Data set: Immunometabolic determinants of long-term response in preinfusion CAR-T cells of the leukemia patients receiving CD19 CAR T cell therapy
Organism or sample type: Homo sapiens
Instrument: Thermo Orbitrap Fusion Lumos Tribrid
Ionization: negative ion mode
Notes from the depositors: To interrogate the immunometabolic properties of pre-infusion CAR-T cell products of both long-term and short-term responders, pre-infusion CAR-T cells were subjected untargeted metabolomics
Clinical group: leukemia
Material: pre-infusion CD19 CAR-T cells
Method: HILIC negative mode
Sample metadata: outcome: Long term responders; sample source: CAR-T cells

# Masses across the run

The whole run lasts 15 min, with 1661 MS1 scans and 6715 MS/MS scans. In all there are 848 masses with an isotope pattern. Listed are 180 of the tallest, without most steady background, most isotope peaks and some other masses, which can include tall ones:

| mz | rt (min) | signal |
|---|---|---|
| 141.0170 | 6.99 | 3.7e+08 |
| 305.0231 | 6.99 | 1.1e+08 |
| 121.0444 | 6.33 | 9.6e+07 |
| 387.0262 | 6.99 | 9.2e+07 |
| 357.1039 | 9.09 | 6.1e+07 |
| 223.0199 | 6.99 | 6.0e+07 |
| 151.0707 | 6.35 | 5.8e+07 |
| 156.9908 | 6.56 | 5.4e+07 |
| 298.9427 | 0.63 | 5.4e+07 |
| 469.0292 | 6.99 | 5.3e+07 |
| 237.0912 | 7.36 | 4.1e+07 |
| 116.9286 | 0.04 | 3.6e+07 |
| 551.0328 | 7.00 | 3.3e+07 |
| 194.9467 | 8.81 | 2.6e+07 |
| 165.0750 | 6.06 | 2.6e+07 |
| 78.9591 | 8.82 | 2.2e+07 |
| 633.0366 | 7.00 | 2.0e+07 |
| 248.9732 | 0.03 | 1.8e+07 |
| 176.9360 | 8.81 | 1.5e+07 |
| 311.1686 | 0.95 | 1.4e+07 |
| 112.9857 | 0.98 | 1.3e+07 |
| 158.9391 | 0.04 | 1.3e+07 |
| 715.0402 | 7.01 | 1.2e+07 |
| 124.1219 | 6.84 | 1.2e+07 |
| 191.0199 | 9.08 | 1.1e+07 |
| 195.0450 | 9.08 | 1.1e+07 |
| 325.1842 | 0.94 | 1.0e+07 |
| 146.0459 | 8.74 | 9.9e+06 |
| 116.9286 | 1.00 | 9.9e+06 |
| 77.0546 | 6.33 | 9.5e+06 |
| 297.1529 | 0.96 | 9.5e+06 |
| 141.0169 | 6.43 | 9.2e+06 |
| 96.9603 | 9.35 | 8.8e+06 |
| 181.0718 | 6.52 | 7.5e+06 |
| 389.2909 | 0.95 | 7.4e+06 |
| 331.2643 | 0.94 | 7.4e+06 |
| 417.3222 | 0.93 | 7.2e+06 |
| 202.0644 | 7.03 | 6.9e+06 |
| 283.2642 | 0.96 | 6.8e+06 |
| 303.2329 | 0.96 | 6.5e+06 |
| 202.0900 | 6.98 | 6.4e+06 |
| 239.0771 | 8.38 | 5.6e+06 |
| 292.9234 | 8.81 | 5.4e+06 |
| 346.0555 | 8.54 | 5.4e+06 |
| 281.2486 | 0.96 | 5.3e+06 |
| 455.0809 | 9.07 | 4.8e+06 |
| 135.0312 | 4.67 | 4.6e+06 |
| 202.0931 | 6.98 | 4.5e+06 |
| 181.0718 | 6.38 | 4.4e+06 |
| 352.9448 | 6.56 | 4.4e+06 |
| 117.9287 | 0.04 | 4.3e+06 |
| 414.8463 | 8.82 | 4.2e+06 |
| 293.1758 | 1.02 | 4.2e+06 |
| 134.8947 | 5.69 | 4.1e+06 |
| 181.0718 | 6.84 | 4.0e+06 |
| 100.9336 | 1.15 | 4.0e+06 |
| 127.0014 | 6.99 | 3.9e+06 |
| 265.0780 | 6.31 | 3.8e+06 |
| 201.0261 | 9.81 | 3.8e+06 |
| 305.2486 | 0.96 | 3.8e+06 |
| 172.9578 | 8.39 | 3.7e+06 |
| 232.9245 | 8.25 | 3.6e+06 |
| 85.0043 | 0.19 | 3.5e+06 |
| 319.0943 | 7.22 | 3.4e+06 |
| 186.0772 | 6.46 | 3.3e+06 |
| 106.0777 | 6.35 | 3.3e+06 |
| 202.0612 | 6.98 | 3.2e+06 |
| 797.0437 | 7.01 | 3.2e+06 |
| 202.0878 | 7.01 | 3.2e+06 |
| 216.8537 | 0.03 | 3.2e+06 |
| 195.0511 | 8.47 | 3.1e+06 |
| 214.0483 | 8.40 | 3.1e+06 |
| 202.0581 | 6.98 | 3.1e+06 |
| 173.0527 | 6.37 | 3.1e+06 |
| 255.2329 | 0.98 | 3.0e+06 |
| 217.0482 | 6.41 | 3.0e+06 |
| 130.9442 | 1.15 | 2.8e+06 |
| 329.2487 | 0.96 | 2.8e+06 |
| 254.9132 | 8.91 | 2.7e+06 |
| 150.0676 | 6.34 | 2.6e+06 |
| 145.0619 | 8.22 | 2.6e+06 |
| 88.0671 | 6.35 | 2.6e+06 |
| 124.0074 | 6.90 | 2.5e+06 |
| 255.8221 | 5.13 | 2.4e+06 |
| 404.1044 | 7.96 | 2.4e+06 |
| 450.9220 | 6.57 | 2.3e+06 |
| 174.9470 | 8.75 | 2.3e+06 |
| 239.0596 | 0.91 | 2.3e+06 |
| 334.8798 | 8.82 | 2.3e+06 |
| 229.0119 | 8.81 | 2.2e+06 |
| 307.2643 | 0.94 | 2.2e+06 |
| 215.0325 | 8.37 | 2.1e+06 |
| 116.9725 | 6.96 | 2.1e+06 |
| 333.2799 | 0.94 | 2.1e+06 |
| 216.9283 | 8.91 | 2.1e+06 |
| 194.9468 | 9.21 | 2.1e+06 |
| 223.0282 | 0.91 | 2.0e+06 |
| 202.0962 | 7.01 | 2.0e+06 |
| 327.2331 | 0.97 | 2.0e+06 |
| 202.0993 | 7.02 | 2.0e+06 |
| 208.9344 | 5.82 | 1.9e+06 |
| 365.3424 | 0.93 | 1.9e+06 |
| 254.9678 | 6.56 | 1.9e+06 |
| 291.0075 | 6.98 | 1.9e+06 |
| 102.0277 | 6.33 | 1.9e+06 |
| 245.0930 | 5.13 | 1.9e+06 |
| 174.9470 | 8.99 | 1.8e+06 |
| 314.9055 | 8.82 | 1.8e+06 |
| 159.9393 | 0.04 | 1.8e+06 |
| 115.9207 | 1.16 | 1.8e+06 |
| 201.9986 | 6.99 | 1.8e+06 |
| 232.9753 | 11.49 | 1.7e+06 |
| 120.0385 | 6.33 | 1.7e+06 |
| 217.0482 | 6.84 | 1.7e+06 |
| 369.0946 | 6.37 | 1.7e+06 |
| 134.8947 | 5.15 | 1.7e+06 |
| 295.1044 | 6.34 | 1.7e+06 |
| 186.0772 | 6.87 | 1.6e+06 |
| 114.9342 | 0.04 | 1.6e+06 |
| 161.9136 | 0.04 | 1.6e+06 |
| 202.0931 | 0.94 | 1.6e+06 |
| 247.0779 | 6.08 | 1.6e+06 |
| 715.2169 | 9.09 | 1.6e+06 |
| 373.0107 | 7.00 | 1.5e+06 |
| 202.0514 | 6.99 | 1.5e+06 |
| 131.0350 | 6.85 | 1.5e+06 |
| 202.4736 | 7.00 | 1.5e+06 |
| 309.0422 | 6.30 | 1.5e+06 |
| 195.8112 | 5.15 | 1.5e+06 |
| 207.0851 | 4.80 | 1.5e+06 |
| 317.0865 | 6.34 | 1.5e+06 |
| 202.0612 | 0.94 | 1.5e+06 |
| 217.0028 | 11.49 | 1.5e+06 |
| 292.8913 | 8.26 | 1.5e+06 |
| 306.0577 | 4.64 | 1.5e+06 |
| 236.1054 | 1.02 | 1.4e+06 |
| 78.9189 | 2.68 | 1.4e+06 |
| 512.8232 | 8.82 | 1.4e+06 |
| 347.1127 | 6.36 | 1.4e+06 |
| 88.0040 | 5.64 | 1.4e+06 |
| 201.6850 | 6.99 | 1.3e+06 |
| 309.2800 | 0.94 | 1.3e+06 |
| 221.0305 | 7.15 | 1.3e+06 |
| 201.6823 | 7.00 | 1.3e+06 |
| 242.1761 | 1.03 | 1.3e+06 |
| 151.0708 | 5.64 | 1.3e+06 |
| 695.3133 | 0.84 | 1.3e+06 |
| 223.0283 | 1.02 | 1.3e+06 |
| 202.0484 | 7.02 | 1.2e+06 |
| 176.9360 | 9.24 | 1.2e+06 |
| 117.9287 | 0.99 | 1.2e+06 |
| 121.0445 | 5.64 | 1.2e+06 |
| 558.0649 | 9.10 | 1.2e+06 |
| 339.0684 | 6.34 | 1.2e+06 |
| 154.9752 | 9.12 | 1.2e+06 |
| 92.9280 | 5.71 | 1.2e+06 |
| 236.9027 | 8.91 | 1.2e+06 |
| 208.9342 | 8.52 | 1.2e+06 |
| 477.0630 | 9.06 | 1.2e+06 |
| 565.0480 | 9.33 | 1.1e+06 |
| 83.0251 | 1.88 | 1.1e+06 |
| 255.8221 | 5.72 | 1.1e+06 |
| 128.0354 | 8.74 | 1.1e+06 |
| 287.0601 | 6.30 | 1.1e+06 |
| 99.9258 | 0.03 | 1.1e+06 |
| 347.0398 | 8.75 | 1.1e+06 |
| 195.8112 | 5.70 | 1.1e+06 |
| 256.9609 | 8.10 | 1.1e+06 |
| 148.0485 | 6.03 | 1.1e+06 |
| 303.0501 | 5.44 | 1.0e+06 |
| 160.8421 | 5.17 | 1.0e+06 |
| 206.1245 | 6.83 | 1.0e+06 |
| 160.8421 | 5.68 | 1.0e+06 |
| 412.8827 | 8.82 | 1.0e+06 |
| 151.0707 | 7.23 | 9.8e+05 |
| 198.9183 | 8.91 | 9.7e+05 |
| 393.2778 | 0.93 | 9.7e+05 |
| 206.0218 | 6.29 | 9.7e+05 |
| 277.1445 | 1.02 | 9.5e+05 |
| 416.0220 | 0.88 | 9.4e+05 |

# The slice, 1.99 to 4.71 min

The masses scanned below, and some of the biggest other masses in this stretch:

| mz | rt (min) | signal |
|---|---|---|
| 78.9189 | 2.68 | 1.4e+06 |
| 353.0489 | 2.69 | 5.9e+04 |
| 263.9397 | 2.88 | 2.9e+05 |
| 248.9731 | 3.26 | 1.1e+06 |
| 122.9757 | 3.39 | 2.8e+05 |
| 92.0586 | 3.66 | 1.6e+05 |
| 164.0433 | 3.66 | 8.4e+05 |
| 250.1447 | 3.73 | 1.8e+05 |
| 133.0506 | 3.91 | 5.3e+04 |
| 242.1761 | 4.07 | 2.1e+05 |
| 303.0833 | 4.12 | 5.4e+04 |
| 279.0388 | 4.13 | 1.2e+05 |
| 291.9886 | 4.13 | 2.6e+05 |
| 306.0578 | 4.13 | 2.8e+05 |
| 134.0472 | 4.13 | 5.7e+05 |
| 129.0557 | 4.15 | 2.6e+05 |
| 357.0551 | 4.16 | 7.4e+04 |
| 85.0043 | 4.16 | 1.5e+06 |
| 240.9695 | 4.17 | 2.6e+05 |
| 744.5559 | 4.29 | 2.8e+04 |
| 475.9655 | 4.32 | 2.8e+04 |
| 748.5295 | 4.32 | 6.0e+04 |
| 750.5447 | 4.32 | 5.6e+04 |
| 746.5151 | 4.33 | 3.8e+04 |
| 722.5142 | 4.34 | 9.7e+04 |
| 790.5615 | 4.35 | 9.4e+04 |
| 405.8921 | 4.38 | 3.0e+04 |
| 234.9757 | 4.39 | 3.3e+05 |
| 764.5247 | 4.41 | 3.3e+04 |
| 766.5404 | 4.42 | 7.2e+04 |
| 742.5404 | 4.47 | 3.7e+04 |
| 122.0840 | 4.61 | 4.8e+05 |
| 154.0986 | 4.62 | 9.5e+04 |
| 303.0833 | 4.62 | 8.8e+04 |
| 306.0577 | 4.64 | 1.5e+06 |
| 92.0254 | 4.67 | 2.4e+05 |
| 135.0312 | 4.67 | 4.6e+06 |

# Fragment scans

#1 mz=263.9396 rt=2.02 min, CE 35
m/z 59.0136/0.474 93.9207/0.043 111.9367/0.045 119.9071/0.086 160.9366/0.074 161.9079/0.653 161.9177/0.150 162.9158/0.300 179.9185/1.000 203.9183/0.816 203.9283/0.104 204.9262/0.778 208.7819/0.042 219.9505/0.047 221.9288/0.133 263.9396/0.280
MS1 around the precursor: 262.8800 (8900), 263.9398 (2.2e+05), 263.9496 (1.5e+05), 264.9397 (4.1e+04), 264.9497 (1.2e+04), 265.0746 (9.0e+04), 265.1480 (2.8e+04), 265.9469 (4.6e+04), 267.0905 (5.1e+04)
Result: Reads as inorganic or metal-containing ion. Confidence 0.80.

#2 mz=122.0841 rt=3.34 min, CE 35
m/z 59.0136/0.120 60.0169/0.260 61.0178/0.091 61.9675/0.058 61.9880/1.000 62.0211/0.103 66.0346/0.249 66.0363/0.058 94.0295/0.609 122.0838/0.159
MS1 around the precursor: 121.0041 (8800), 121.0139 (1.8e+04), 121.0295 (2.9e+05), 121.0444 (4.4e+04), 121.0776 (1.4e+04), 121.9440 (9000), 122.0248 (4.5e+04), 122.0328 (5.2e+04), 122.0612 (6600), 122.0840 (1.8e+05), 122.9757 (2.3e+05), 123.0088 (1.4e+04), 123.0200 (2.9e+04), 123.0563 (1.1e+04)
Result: Low-mass fragments fit 66.0346 C4H4N-.

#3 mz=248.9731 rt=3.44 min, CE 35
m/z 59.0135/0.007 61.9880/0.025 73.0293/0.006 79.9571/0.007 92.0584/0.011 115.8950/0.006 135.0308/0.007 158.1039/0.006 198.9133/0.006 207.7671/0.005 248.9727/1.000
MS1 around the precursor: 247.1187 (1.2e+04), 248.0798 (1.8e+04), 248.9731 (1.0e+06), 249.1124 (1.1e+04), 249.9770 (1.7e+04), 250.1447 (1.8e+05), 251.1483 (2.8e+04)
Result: No confident match or formula.

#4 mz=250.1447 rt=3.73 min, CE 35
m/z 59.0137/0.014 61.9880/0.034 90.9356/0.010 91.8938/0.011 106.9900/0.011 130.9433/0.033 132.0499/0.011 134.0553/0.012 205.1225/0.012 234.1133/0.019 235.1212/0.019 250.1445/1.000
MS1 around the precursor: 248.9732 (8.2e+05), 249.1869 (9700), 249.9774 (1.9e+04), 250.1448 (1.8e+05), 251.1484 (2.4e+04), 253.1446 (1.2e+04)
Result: Tentative composition C14H20NO3-. Confidence 0.86.
Fragment ions:
- 59.0137 C2H3O2-
- 205.1225 C13H17O2- (CH3NO lost)
- 234.1133 C13H16NO3- (CH4 lost)
- 235.1212 C13H17NO3-•
- 250.1445 C14H20NO3- precursor

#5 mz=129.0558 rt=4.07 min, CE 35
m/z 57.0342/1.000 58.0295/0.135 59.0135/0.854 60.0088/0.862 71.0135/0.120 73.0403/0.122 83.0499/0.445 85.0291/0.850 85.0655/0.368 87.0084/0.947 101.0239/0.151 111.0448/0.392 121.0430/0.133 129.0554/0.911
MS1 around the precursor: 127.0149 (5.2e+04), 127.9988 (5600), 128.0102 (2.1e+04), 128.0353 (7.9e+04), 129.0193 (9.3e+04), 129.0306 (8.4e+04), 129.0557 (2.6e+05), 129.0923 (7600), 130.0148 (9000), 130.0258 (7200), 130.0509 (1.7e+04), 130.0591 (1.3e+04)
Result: Composition C6H9O3-; not identified further. Confidence 1.00.
Fragment ions:
- 57.0342 C3H5O- (C3H4O2 lost)
- 59.0135 C2H3O2- (C4H6O lost)
- 71.0135 C3H3O2- (C3H6O lost)
- 83.0499 C5H7O- (CH2O2 lost)
- 85.0291 C4H5O2- (C2H4O lost)
- 85.0655 C5H9O- (CO2 lost)
- 87.0084 C3H3O3- (C3H6 lost)
- 101.0239 C4H5O3- (C2H4 lost)
- 111.0448 C6H7O2- (H2O lost)
- 129.0554 C6H9O3- precursor

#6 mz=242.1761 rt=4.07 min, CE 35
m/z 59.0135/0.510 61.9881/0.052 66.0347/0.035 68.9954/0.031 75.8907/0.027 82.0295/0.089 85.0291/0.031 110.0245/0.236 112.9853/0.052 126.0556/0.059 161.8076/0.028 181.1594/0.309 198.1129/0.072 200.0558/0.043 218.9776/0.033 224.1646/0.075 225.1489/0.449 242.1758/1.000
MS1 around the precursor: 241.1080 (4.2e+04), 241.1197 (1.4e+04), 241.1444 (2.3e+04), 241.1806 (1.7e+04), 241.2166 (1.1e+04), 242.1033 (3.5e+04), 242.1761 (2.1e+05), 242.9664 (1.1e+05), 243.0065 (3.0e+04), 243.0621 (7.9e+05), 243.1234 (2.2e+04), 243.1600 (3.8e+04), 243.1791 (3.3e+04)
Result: Composition C13H24NO3-; not identified further. Confidence 0.97.
Fragment ions:
- 59.0135 C2H3O2-
- 66.0347 C4H4N-
- 82.0295 C4H4NO-
- 85.0291 C4H5O2-
- 110.0245 C5H4NO2-
- 126.0556 C6H8NO2-
- 181.1594 C12H21O- (CH3NO2 lost)
- 198.1129 C10H16NO3- (C3H8 lost)
- 224.1646 C13H22NO2- (H2O lost)
- 225.1489 C13H21O3- (NH3 lost)
- 242.1758 C13H24NO3- precursor

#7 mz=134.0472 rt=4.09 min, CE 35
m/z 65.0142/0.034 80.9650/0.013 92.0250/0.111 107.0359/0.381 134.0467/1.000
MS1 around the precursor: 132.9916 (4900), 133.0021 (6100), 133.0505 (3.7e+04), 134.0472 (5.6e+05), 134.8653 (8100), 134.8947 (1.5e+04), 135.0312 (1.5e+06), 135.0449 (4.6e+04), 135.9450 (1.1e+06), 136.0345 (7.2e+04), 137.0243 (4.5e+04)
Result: Best structure, with high confidence: Adenine, Nc1nc[nH]c2ncnc1-2 (C5H5N5, [M-H]-). Confidence 0.95.
Ranked candidates for C5H5N5 [M-H]-:
- 95% Adenine, Nc1nc[nH]c2ncnc1-2
- 5% not listed
Fragment ions:
- 65.0142 C3HN2- (C2H3N3 lost)
- 92.0250 C4H2N3- (CH2N2 lost)
- 107.0359 C4H3N4- (HCN lost)
- 134.0467 C5H4N5- precursor

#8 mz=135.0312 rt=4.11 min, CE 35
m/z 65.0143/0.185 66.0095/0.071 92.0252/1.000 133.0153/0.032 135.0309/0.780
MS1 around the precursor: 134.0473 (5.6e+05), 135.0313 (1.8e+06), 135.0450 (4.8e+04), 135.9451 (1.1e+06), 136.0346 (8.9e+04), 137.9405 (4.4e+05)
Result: Composition C5H3N4O-; not identified further. Confidence 1.00. Likely class: Imidazopyrimidines.
Fragment ions:
- 65.0143 C3HN2- (C2H2N2O lost)
- 92.0252 C4H2N3- (HNCO lost)
- 135.0309 C5H3N4O- precursor

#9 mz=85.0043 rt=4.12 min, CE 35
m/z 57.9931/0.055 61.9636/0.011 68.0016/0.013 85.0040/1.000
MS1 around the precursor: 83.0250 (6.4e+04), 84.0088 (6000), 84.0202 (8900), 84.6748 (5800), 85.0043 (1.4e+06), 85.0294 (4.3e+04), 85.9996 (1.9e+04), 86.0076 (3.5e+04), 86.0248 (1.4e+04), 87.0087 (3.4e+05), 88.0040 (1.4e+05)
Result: Likely formula C2H2N2O2 ([M-H]-, ion C2HN2O2-). Confidence 0.99.
Ranked candidates for C2H2N2O2 [M-H]-:
- 29% 1-cyano-N-hydroxyformamide, N#CC(=O)NO
- 13% Furoxan, [O-][n+]1ccno1
- 58% not listed
Fragment ions:
- 57.9931 CNO2- (HCN lost)
- 68.0016 C2N2O-•
- 85.0040 C2HN2O2- precursor

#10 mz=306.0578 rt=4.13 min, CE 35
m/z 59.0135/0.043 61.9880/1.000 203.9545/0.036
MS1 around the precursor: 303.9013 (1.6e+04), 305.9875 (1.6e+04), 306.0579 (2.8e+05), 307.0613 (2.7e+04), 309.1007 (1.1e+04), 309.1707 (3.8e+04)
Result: Formula only (level 4): ion C9H12N3O9-; adduct uncertain.
Fragment ions:
- 59.0135 C2H3O2-

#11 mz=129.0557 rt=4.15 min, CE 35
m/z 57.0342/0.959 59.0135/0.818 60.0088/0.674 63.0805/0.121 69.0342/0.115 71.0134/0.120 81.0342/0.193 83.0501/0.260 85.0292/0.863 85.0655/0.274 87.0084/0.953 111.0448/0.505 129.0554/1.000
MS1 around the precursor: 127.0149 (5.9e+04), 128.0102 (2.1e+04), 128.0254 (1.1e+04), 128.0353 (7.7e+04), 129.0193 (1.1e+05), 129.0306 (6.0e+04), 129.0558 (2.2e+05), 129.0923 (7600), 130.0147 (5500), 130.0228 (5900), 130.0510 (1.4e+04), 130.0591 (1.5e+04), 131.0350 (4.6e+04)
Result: Composition C6H9O3-; not identified further. Confidence 1.00.
Fragment ions:
- 57.0342 C3H5O- (C3H4O2 lost)
- 59.0135 C2H3O2- (C4H6O lost)
- 69.0342 C4H5O- (C2H4O2 lost)
- 71.0134 C3H3O2- (C3H6O lost)
- 81.0342 C5H5O- (CH4O2 lost)
- 83.0501 C5H7O- (CH2O2 lost)
- 85.0292 C4H5O2- (C2H4O lost)
- 85.0655 C5H9O- (CO2 lost)
- 87.0084 C3H3O3- (C3H6 lost)
- 111.0448 C6H7O2- (H2O lost)
- 129.0554 C6H9O3- precursor

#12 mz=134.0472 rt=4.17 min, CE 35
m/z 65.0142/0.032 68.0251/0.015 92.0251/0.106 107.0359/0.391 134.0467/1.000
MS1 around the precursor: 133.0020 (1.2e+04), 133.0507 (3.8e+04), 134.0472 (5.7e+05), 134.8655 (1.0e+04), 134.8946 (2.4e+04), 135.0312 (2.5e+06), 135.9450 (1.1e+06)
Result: Best structure, with high confidence: Adenine, Nc1nc[nH]c2ncnc1-2 (C5H5N5, [M-H]-). Confidence 0.95.
Ranked candidates for C5H5N5 [M-H]-:
- 95% Adenine, Nc1nc[nH]c2ncnc1-2
- 5% not listed
Fragment ions:
- 65.0142 C3HN2- (C2H3N3 lost)
- 92.0251 C4H2N3- (CH2N2 lost)
- 107.0359 C4H3N4- (HCN lost)
- 134.0467 C5H4N5- precursor

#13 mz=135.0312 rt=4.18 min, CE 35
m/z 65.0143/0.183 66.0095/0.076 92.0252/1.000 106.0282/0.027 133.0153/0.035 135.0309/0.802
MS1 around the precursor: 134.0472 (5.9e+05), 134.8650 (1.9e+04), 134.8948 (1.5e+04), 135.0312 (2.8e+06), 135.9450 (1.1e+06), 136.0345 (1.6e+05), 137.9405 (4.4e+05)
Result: Composition C5H3N4O-; not identified further. Confidence 1.00. Likely class: Imidazopyrimidines.
Fragment ions:
- 65.0143 C3HN2- (C2H2N2O lost)
- 92.0252 C4H2N3- (HNCO lost)
- 135.0309 C5H3N4O- precursor

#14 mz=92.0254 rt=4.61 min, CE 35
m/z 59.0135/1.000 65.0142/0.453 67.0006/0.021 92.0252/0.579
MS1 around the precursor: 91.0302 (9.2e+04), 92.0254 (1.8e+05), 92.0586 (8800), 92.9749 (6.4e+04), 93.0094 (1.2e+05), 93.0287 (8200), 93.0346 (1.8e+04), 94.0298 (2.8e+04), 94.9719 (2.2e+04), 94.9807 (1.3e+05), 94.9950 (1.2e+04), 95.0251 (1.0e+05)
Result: This mass peaks at the same time as that of scan 8, whose fragments include this mass, so it may be a piece formed before the scan. From this scan alone: Likely formula C4H3N3 ([M-H]-, ion C4H2N3-).

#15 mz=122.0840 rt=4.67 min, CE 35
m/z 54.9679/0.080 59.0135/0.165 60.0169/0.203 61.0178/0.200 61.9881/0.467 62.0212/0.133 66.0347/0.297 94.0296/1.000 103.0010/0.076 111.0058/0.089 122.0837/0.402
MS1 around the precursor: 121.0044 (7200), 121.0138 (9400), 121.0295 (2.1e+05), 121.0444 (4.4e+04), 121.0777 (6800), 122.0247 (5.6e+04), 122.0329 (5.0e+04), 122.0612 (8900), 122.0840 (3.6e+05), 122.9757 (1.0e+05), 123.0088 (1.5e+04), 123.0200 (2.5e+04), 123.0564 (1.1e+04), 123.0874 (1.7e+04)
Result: Low-mass fragments fit 66.0347 C4H4N-.

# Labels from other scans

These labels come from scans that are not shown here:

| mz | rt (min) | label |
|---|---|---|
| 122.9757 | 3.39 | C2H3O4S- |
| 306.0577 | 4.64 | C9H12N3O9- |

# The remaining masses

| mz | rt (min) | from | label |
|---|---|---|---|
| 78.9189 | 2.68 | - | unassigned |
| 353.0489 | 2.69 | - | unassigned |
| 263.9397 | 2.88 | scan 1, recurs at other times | probably an inorganic or metal-containing ion (perhaps background, or a peak's tail) |
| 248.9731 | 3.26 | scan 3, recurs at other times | unassigned (perhaps background, or a peak's tail) |
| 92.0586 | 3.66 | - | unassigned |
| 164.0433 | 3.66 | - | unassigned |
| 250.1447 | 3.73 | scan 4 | tentatively C14H20NO3- |
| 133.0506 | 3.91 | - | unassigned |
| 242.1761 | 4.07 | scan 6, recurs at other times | C13H24NO3- (perhaps background, or a peak's tail) |
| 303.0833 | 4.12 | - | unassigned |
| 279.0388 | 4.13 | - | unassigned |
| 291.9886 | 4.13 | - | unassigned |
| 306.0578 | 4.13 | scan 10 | C9H12N3O9- |
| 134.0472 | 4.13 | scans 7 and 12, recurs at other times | Adenine, C5H5N5 [M-H]- (perhaps background, or a peak's tail) |
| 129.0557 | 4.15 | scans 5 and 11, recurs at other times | C6H9O3- (perhaps background, or a peak's tail) |
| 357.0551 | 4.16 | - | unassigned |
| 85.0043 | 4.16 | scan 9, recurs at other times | probably C2H2N2O2 [M-H]- (perhaps background, or a peak's tail) |
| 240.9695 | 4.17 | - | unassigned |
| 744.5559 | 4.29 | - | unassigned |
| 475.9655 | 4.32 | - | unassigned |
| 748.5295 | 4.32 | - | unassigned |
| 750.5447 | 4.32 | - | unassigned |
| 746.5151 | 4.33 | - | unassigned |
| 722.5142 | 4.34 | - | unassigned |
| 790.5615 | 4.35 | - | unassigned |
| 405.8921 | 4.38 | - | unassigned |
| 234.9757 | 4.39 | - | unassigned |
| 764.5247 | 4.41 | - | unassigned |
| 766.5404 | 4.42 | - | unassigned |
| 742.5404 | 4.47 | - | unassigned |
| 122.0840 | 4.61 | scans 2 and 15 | unassigned |
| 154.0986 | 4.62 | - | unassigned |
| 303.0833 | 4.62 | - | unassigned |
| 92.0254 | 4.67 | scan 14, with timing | C4H2N3-, probably an in-source fragment of the molecule that gives 135.0312 (C5H3N4O-) |
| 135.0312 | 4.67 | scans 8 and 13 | C5H3N4O- |